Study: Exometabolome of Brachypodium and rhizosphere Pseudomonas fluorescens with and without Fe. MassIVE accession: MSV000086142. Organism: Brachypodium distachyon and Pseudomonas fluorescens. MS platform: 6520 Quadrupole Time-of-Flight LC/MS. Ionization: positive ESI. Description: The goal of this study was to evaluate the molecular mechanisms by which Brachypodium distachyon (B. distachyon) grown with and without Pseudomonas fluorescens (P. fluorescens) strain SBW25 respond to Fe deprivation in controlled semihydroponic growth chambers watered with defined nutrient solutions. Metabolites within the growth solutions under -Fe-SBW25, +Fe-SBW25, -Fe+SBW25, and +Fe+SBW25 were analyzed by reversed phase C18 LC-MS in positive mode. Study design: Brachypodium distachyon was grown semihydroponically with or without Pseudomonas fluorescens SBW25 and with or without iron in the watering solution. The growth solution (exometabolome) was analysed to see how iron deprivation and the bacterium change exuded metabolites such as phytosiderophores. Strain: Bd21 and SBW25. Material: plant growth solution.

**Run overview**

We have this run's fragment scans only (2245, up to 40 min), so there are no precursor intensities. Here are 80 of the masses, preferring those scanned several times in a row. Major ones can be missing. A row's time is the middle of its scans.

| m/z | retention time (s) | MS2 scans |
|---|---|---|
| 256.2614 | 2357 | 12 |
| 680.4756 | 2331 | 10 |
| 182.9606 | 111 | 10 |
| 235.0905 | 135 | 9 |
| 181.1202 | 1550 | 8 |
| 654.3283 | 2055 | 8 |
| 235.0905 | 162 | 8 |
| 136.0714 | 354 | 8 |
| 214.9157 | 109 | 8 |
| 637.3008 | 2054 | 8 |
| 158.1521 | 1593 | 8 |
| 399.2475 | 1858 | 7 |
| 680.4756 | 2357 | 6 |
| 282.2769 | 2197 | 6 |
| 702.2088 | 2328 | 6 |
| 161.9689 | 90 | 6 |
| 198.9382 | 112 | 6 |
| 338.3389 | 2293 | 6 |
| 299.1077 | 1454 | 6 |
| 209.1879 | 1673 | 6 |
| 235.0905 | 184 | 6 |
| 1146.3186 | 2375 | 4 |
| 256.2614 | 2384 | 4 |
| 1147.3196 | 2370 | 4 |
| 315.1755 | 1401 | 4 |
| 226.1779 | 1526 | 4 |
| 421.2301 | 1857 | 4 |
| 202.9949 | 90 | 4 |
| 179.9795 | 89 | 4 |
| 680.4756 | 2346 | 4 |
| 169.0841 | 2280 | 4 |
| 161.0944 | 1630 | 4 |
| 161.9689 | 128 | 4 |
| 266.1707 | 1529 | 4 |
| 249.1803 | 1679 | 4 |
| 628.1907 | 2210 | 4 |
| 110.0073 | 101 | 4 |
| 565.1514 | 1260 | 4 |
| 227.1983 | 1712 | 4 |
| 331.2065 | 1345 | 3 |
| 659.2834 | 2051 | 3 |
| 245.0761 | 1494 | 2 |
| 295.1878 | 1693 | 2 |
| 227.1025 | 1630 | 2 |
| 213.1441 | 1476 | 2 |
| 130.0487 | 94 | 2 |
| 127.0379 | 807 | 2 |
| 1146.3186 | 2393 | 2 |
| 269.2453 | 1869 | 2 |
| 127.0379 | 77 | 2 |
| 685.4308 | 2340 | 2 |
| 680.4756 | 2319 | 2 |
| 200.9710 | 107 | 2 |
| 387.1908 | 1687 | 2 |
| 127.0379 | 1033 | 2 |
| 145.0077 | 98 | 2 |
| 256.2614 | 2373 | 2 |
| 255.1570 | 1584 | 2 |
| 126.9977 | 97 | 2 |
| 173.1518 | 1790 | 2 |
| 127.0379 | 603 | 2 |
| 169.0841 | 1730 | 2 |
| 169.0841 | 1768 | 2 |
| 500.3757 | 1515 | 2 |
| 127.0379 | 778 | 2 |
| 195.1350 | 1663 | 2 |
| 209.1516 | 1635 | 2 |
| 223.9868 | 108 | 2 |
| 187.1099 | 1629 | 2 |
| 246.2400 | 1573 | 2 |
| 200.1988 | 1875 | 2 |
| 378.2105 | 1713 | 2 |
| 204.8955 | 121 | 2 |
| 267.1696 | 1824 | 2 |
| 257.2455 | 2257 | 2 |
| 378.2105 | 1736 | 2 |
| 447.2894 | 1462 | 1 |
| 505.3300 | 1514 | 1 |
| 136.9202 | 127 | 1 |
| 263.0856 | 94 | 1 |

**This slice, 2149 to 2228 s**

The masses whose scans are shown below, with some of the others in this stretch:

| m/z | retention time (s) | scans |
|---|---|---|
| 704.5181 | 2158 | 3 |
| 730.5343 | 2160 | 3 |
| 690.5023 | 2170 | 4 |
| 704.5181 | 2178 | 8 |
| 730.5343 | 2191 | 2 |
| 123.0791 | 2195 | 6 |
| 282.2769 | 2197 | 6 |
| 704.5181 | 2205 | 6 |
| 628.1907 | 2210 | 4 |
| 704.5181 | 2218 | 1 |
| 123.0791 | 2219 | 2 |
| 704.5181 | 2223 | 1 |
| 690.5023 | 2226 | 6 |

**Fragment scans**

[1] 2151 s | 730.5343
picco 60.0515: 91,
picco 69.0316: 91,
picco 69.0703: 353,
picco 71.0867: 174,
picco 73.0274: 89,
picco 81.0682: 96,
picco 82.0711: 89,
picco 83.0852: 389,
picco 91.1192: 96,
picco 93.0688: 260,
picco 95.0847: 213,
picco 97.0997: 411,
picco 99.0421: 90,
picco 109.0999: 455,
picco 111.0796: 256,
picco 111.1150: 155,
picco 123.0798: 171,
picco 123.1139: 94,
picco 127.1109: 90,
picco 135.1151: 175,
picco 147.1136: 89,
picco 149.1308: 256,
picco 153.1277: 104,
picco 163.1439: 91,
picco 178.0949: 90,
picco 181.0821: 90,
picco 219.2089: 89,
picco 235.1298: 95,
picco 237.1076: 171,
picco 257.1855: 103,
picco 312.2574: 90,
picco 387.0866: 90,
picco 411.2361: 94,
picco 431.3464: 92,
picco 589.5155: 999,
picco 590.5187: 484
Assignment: PE 35:2, C40H76NO8P, [M+H]+; phosphatidylethanolamine by its class-specific fragments. Only the total of carbons and double bonds is known.
Assigned peaks: 69.0703: C5H9+; 73.0274: C3H5O2+; 81.0682: C6H9+; 83.0852: C6H11+; 93.0688: C7H9+; 95.0847: C7H11+; 97.0997: C7H13+; 109.0999: C8H13+; 111.0796: C7H11O+; 111.1150: C8H15+; 123.0798: C8H11O+; 127.1109: C8H15O+; 135.1151: C10H15+; 149.1308: C11H17+; 219.2089: C16H27+; 235.1298: C14H19O3+; 431.3464: C28H47O3+; 589.5155: C38H69O4+

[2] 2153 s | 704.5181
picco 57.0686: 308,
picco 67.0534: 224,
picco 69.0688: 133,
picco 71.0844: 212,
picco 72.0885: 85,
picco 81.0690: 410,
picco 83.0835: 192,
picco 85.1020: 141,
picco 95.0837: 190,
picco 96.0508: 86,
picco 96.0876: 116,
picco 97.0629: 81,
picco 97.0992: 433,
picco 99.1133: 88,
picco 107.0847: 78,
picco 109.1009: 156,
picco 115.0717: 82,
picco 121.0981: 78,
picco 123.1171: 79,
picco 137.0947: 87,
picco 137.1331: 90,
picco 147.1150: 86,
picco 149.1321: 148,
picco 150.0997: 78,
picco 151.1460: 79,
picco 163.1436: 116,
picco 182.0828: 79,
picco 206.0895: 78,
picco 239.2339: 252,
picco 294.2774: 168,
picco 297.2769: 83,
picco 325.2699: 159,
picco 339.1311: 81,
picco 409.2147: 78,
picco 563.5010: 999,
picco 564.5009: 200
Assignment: Lipid: PE 33:1 (C38H74NO8P, [M+H]+).
Assigned peaks: 57.0686: C4H9+; 67.0534: C5H7+; 69.0688: C5H9+; 71.0844: C5H11+; 81.0690: C6H9+; 95.0837: C7H11+; 97.0629: C6H9O+; 107.0847: C8H11+; 109.1009: C8H13+; 137.0947: C9H13O+; 147.1150: C11H15+; 149.1321: C11H17+; 151.1460: C11H19+; 239.2339: C16H31O+; 294.2774: C19H36NO+; 297.2769: C19H37O2+; 325.2699: C20H37O3+; 339.1311: C17H24O5P+; 563.5010: C36H67O4+

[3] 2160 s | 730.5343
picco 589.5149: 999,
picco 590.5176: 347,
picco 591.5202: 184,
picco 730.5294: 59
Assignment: Fragments are those of a phosphatidylethanolamine. Mass fits PE 35:2, C40H76NO8P, as [M+H]+.
Assigned peaks: 589.5149: C38H69O4+; 730.5294: precursor

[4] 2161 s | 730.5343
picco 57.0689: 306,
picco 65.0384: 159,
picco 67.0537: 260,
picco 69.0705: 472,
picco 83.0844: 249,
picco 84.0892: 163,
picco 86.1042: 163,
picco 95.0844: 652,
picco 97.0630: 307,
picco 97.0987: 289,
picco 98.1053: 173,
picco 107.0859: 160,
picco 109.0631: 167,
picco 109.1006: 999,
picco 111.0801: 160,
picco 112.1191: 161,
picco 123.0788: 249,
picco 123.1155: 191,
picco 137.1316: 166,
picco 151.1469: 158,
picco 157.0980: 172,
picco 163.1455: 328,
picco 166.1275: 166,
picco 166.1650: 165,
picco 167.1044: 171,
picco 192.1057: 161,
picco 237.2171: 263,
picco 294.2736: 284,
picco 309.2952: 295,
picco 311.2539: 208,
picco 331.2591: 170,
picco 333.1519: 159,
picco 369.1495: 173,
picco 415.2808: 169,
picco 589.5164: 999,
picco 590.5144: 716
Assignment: Level 3: PE 35:2 | C40H76NO8P | [M+H]+. Only the total of carbons and double bonds is known.
Assigned peaks: 57.0689: C4H9+; 65.0384: C5H5+; 67.0537: C5H7+; 83.0844: C6H11+; 95.0844: C7H11+; 97.0630: C6H9O+; 109.0631: C7H9O+; 109.1006: C8H13+; 111.0801: C7H11O+; 123.0788: C8H11O+; 123.1155: C9H15+; 137.1316: C10H17+; 151.1469: C11H19+; 167.1044: C10H15O2+; 311.2539: C19H35O3+; 331.2591: C22H35O2+; 589.5164: C38H69O4+

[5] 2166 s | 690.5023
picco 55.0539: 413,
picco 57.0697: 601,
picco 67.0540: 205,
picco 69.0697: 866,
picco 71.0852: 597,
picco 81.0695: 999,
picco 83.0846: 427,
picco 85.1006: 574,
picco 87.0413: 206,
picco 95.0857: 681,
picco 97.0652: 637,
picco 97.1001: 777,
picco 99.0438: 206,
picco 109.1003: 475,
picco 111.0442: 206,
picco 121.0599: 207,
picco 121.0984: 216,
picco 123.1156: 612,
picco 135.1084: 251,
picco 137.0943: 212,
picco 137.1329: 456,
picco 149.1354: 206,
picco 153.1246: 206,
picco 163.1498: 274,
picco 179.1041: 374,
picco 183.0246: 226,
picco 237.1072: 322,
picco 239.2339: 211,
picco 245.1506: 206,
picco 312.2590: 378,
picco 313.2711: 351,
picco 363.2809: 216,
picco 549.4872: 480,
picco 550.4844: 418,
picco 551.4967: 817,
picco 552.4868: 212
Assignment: Fragments are those of a phosphatidylethanolamine. Mass fits PE 32:1, C37H72NO8P, as [M+H]+.
Assigned peaks: 55.0539: C4H7+; 57.0697: C4H9+; 67.0540: C5H7+; 69.0697: C5H9+; 71.0852: C5H11+; 81.0695: C6H9+; 83.0846: C6H11+; 85.1006: C6H13+; 95.0857: C7H11+; 97.1001: C7H13+; 99.0438: C5H7O2+; 109.1003: C8H13+; 123.1156: C9H15+; 137.0943: C9H13O+; 179.1041: C11H15O2+; 239.2339: C16H31O+; 245.1506: C16H21O2+; 313.2711: C19H37O3+; 551.4967: C35H67O4+

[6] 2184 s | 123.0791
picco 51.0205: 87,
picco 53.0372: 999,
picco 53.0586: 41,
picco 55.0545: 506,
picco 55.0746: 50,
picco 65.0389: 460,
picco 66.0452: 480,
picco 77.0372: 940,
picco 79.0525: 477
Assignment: The ion is C8H11O+.
Assigned peaks: 53.0372: C4H5+; 55.0545: C4H7+; 65.0389: C5H5+; 77.0372: C6H5+; 79.0525: C6H7+

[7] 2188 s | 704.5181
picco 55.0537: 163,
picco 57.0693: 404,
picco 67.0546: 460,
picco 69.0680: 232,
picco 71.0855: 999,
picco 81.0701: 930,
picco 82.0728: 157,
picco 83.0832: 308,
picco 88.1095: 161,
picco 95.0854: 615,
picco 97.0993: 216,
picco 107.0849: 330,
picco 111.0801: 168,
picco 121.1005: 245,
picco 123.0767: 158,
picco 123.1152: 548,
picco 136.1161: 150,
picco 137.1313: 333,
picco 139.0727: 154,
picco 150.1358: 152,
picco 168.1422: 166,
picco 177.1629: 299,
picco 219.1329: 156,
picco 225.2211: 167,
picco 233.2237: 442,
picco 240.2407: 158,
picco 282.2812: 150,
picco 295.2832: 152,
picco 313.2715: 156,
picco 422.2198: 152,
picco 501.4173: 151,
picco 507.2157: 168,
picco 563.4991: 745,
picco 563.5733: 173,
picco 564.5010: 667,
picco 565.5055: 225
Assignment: [M+H]+ of PE 33:1, C38H74NO8P (rule-based lipid annotation).
Assigned peaks: 55.0537: C4H7+; 57.0693: C4H9+; 67.0546: C5H7+; 71.0855: C5H11+; 81.0701: C6H9+; 95.0854: C7H11+; 97.0993: C7H13+; 107.0849: C8H11+; 111.0801: C7H11O+; 121.1005: C9H13+; 123.1152: C9H15+; 137.1313: C10H17+; 177.1629: C13H21+; 233.2237: C17H29+; 313.2715: C19H37O3+; 563.4991: C36H67O4+

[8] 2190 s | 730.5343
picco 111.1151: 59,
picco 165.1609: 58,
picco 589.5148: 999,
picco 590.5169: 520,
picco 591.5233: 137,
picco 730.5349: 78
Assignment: Lipid: PE 35:2 (C40H76NO8P, [M+H]+).
Assigned peaks: 111.1151: C8H15+; 589.5148: C38H69O4+; 730.5349: precursor

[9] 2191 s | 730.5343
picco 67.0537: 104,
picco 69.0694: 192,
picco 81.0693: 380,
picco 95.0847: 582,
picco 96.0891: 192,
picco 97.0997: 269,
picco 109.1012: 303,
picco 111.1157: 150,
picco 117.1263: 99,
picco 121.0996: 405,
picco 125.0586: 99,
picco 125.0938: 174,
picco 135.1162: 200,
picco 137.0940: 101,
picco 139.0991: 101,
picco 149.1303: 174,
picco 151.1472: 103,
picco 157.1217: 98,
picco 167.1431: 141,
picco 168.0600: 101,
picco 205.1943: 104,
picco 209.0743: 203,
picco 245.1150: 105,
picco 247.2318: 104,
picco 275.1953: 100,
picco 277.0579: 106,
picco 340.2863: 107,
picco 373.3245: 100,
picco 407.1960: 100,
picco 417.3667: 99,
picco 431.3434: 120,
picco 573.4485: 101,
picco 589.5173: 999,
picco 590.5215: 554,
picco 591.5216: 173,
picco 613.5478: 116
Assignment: PE 35:2, C40H76NO8P, [M+H]+; phosphatidylethanolamine by its class-specific fragments. Sum composition; the individual chains are not resolved.
Assigned peaks: 67.0537: C5H7+; 69.0694: C5H9+; 81.0693: C6H9+; 95.0847: C7H11+; 97.0997: C7H13+; 109.1012: C8H13+; 111.1157: C8H15+; 117.1263: C7H17O+; 121.0996: C9H13+; 125.0586: C7H9O2+; 135.1162: C10H15+; 137.0940: C9H13O+; 149.1303: C11H17+; 151.1472: C11H19+; 157.1217: C9H17O2+; 205.1943: C15H25+; 245.1150: C15H17O3+; 417.3667: C28H49O2+; 589.5173: C38H69O4+; 590.5215: C34H73NO4P+

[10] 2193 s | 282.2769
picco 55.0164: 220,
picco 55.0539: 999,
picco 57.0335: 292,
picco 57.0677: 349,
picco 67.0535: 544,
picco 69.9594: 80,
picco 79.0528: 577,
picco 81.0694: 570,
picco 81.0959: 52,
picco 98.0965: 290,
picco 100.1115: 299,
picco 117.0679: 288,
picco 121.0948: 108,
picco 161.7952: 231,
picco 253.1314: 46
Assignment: Likely formula C18H35NO ([M+H]+, ion C18H36NO+).
Candidates for C18H35NO [M+H]+, with the chance of each: C=CCCCCCCCCC(=O)NCCCCCCC (in silico), p=0.07; 18-aminooctadec-9-enal, NCCCCCCCCC=CCCCCCCCC=O, p=0.05; none of these, p=0.88
Assigned peaks: 55.0164: C3H3O+; 55.0539: C4H7+; 57.0335: C3H5O+; 67.0535: C5H7+; 79.0528: C6H7+; 81.0694: C6H9+; 98.0965: C6H12N+; 100.1115: C6H14N+

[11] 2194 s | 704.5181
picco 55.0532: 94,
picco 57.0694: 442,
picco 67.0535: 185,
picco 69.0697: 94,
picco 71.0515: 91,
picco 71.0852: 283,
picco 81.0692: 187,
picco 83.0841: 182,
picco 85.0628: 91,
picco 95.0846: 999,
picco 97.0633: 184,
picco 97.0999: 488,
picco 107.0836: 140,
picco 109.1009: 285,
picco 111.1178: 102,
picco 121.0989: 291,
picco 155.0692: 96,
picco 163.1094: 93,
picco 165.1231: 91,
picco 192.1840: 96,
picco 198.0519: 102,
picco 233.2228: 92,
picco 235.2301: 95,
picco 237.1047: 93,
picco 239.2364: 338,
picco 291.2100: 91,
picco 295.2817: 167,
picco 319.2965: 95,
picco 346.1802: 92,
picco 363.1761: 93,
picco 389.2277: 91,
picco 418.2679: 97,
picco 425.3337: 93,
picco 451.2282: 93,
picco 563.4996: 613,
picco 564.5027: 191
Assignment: [M+H]+ of PE 33:1, C38H74NO8P (rule-based lipid annotation). Only the total of carbons and double bonds is known.
Assigned peaks: 55.0532: C4H7+; 57.0694: C4H9+; 67.0535: C5H7+; 69.0697: C5H9+; 71.0852: C5H11+; 81.0692: C6H9+; 83.0841: C6H11+; 95.0846: C7H11+; 97.0633: C6H9O+; 97.0999: C7H13+; 107.0836: C8H11+; 109.1009: C8H13+; 155.0692: C8H11O3+; 163.1094: C11H15O+; 198.0519: C5H13NO5P+; 239.2364: C16H31O+; 291.2100: C22H27+; 319.2965: C22H39O+; 389.2277: C16H38O8P+; 418.2679: C21H41NO5P+; 425.3337: C22H50O5P+; 563.4996: C36H67O4+

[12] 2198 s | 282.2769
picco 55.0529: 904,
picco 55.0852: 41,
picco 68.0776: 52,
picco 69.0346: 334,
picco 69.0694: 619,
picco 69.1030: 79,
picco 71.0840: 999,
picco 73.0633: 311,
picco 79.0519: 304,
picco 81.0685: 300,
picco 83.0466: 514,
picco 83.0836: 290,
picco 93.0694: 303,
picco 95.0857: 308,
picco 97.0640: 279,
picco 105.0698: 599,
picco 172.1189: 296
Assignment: The ion is C18H36NO+.
Assigned peaks: 55.0529: C4H7+; 69.0694: C5H9+; 71.0840: C5H11+; 73.0633: C4H9O+; 81.0685: C6H9+; 93.0694: C7H9+; 95.0857: C7H11+; 97.0640: C6H9O+; 105.0698: C8H9+

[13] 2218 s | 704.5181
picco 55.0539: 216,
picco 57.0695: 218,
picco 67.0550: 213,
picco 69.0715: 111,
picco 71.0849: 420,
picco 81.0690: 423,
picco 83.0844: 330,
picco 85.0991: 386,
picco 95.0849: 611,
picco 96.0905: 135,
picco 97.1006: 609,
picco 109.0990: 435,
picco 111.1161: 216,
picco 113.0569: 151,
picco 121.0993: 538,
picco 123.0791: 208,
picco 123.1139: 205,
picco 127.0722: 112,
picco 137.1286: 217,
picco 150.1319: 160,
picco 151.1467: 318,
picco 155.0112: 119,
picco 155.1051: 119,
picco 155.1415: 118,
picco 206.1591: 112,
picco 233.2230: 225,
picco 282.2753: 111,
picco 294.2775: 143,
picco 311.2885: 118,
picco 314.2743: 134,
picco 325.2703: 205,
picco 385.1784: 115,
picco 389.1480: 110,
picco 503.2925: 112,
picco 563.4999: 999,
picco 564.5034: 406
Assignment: Level 3: PE 33:1 | C38H74NO8P | [M+H]+.
Assigned peaks: 55.0539: C4H7+; 57.0695: C4H9+; 71.0849: C5H11+; 81.0690: C6H9+; 83.0844: C6H11+; 95.0849: C7H11+; 97.1006: C7H13+; 111.1161: C8H15+; 121.0993: C9H13+; 123.0791: C8H11O+; 151.1467: C11H19+; 155.1051: C9H15O2+; 155.1415: C10H19O+; 233.2230: C17H29+; 282.2753: C18H36NO+; 294.2775: C19H36NO+; 325.2703: C20H37O3+; 563.4999: C36H67O4+

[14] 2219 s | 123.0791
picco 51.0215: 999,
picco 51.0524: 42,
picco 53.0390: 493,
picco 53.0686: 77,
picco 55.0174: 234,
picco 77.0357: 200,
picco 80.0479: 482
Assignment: Likely formula C8H10O ([M+H]+, ion C8H11O+).
Candidates for C8H10O [M+H]+, with the chance of each: 3,4-Xylenol, Cc1ccc(O)cc1C, p=0.27; 2,5-dimethylphenol, Cc1ccc(C)c(O)c1, p=0.12; 1-cyclopenta-1,3-dien-1-ylprop-2-en-1-ol, C=CC(O)C1=CC=CC1, p=0.06; 2-Phenylethanol, OCCc1ccccc1, p=0.05; none of these, p=0.50
Assigned peaks: 51.0215: C4H3+; 53.0390: C4H5+; 55.0174: C3H3O+

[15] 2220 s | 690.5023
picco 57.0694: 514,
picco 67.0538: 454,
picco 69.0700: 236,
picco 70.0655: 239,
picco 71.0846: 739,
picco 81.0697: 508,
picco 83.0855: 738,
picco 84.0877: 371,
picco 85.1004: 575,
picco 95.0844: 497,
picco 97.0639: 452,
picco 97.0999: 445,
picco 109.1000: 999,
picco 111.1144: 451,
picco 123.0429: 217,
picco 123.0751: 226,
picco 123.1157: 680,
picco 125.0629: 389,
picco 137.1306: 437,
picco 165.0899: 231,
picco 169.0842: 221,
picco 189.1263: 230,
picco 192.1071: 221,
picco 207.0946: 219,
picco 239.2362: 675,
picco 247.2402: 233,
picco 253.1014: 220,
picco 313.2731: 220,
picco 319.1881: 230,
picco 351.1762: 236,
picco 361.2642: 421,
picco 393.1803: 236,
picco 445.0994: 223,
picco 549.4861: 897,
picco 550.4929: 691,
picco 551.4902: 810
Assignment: [M+H]+ of PE 32:1, C37H72NO8P (rule-based lipid annotation).
Assigned peaks: 57.0694: C4H9+; 67.0538: C5H7+; 69.0700: C5H9+; 70.0655: C4H8N+; 71.0846: C5H11+; 81.0697: C6H9+; 83.0855: C6H11+; 85.1004: C6H13+; 95.0844: C7H11+; 97.0639: C6H9O+; 97.0999: C7H13+; 109.1000: C8H13+; 123.0429: C7H7O2+; 123.1157: C9H15+; 137.1306: C10H17+; 165.0899: C10H13O2+; 169.0842: C9H13O3+; 189.1263: C13H17O+; 239.2362: C16H31O+; 247.2402: C18H31+; 319.1881: C19H27O4+; 549.4861: C35H65O4+; 550.4929: C31H69NO4P+

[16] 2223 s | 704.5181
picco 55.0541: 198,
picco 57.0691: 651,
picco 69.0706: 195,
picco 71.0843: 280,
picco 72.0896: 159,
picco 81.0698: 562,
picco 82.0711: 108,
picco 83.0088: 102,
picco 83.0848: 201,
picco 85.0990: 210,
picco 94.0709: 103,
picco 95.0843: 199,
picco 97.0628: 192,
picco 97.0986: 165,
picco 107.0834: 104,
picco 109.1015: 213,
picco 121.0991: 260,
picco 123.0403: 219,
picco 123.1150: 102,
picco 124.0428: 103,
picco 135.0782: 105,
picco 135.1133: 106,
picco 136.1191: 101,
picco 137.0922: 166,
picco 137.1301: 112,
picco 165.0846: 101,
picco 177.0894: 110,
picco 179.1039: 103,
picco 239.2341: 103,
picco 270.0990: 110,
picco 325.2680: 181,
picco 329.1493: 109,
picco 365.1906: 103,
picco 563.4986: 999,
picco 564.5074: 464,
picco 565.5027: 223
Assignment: phosphatidylethanolamine; PE 33:1; C38H74NO8P; [M+H]+. Only the total of carbons and double bonds is known.
Assigned peaks: 55.0541: C4H7+; 57.0691: C4H9+; 71.0843: C5H11+; 81.0698: C6H9+; 83.0848: C6H11+; 95.0843: C7H11+; 123.1150: C9H15+; 177.0894: C11H13O2+; 239.2341: C16H31O+; 270.0990: C13H19O4P+•; 563.4986: C36H67O4+; 564.5074: C32H71NO4P+

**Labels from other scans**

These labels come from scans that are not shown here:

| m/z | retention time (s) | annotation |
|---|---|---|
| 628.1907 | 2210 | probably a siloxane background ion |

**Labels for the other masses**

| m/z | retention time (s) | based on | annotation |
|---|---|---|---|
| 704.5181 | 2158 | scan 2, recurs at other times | PE 33:1, C38H74NO8P [M+H]+ (perhaps background, or a peak's tail) |
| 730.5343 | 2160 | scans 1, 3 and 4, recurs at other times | PE 35:2, C40H76NO8P [M+H]+ (perhaps background, or a peak's tail) |
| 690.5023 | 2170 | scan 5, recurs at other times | PE 32:1, C37H72NO8P [M+H]+ (perhaps background, or a peak's tail) |
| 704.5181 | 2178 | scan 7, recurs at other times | PE 33:1, C38H74NO8P [M+H]+ (perhaps background, or a peak's tail) |
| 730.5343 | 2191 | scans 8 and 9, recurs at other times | PE 35:2, C40H76NO8P [M+H]+ (perhaps background, or a peak's tail) |
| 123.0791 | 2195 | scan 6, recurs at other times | C8H11O+ (perhaps background, or a peak's tail) |
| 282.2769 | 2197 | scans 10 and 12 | probably C18H35NO [M+H]+ |
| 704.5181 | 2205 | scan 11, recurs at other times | PE 33:1, C38H74NO8P [M+H]+ (perhaps background, or a peak's tail) |
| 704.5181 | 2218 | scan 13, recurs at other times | PE 33:1, C38H74NO8P [M+H]+ (perhaps background, or a peak's tail) |
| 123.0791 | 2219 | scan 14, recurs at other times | probably C8H10O [M+H]+ (perhaps background, or a peak's tail) |
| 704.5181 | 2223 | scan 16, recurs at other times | PE 33:1, C38H74NO8P [M+H]+ (perhaps background, or a peak's tail) |
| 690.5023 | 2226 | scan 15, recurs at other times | PE 32:1, C37H72NO8P [M+H]+ (perhaps background, or a peak's tail) |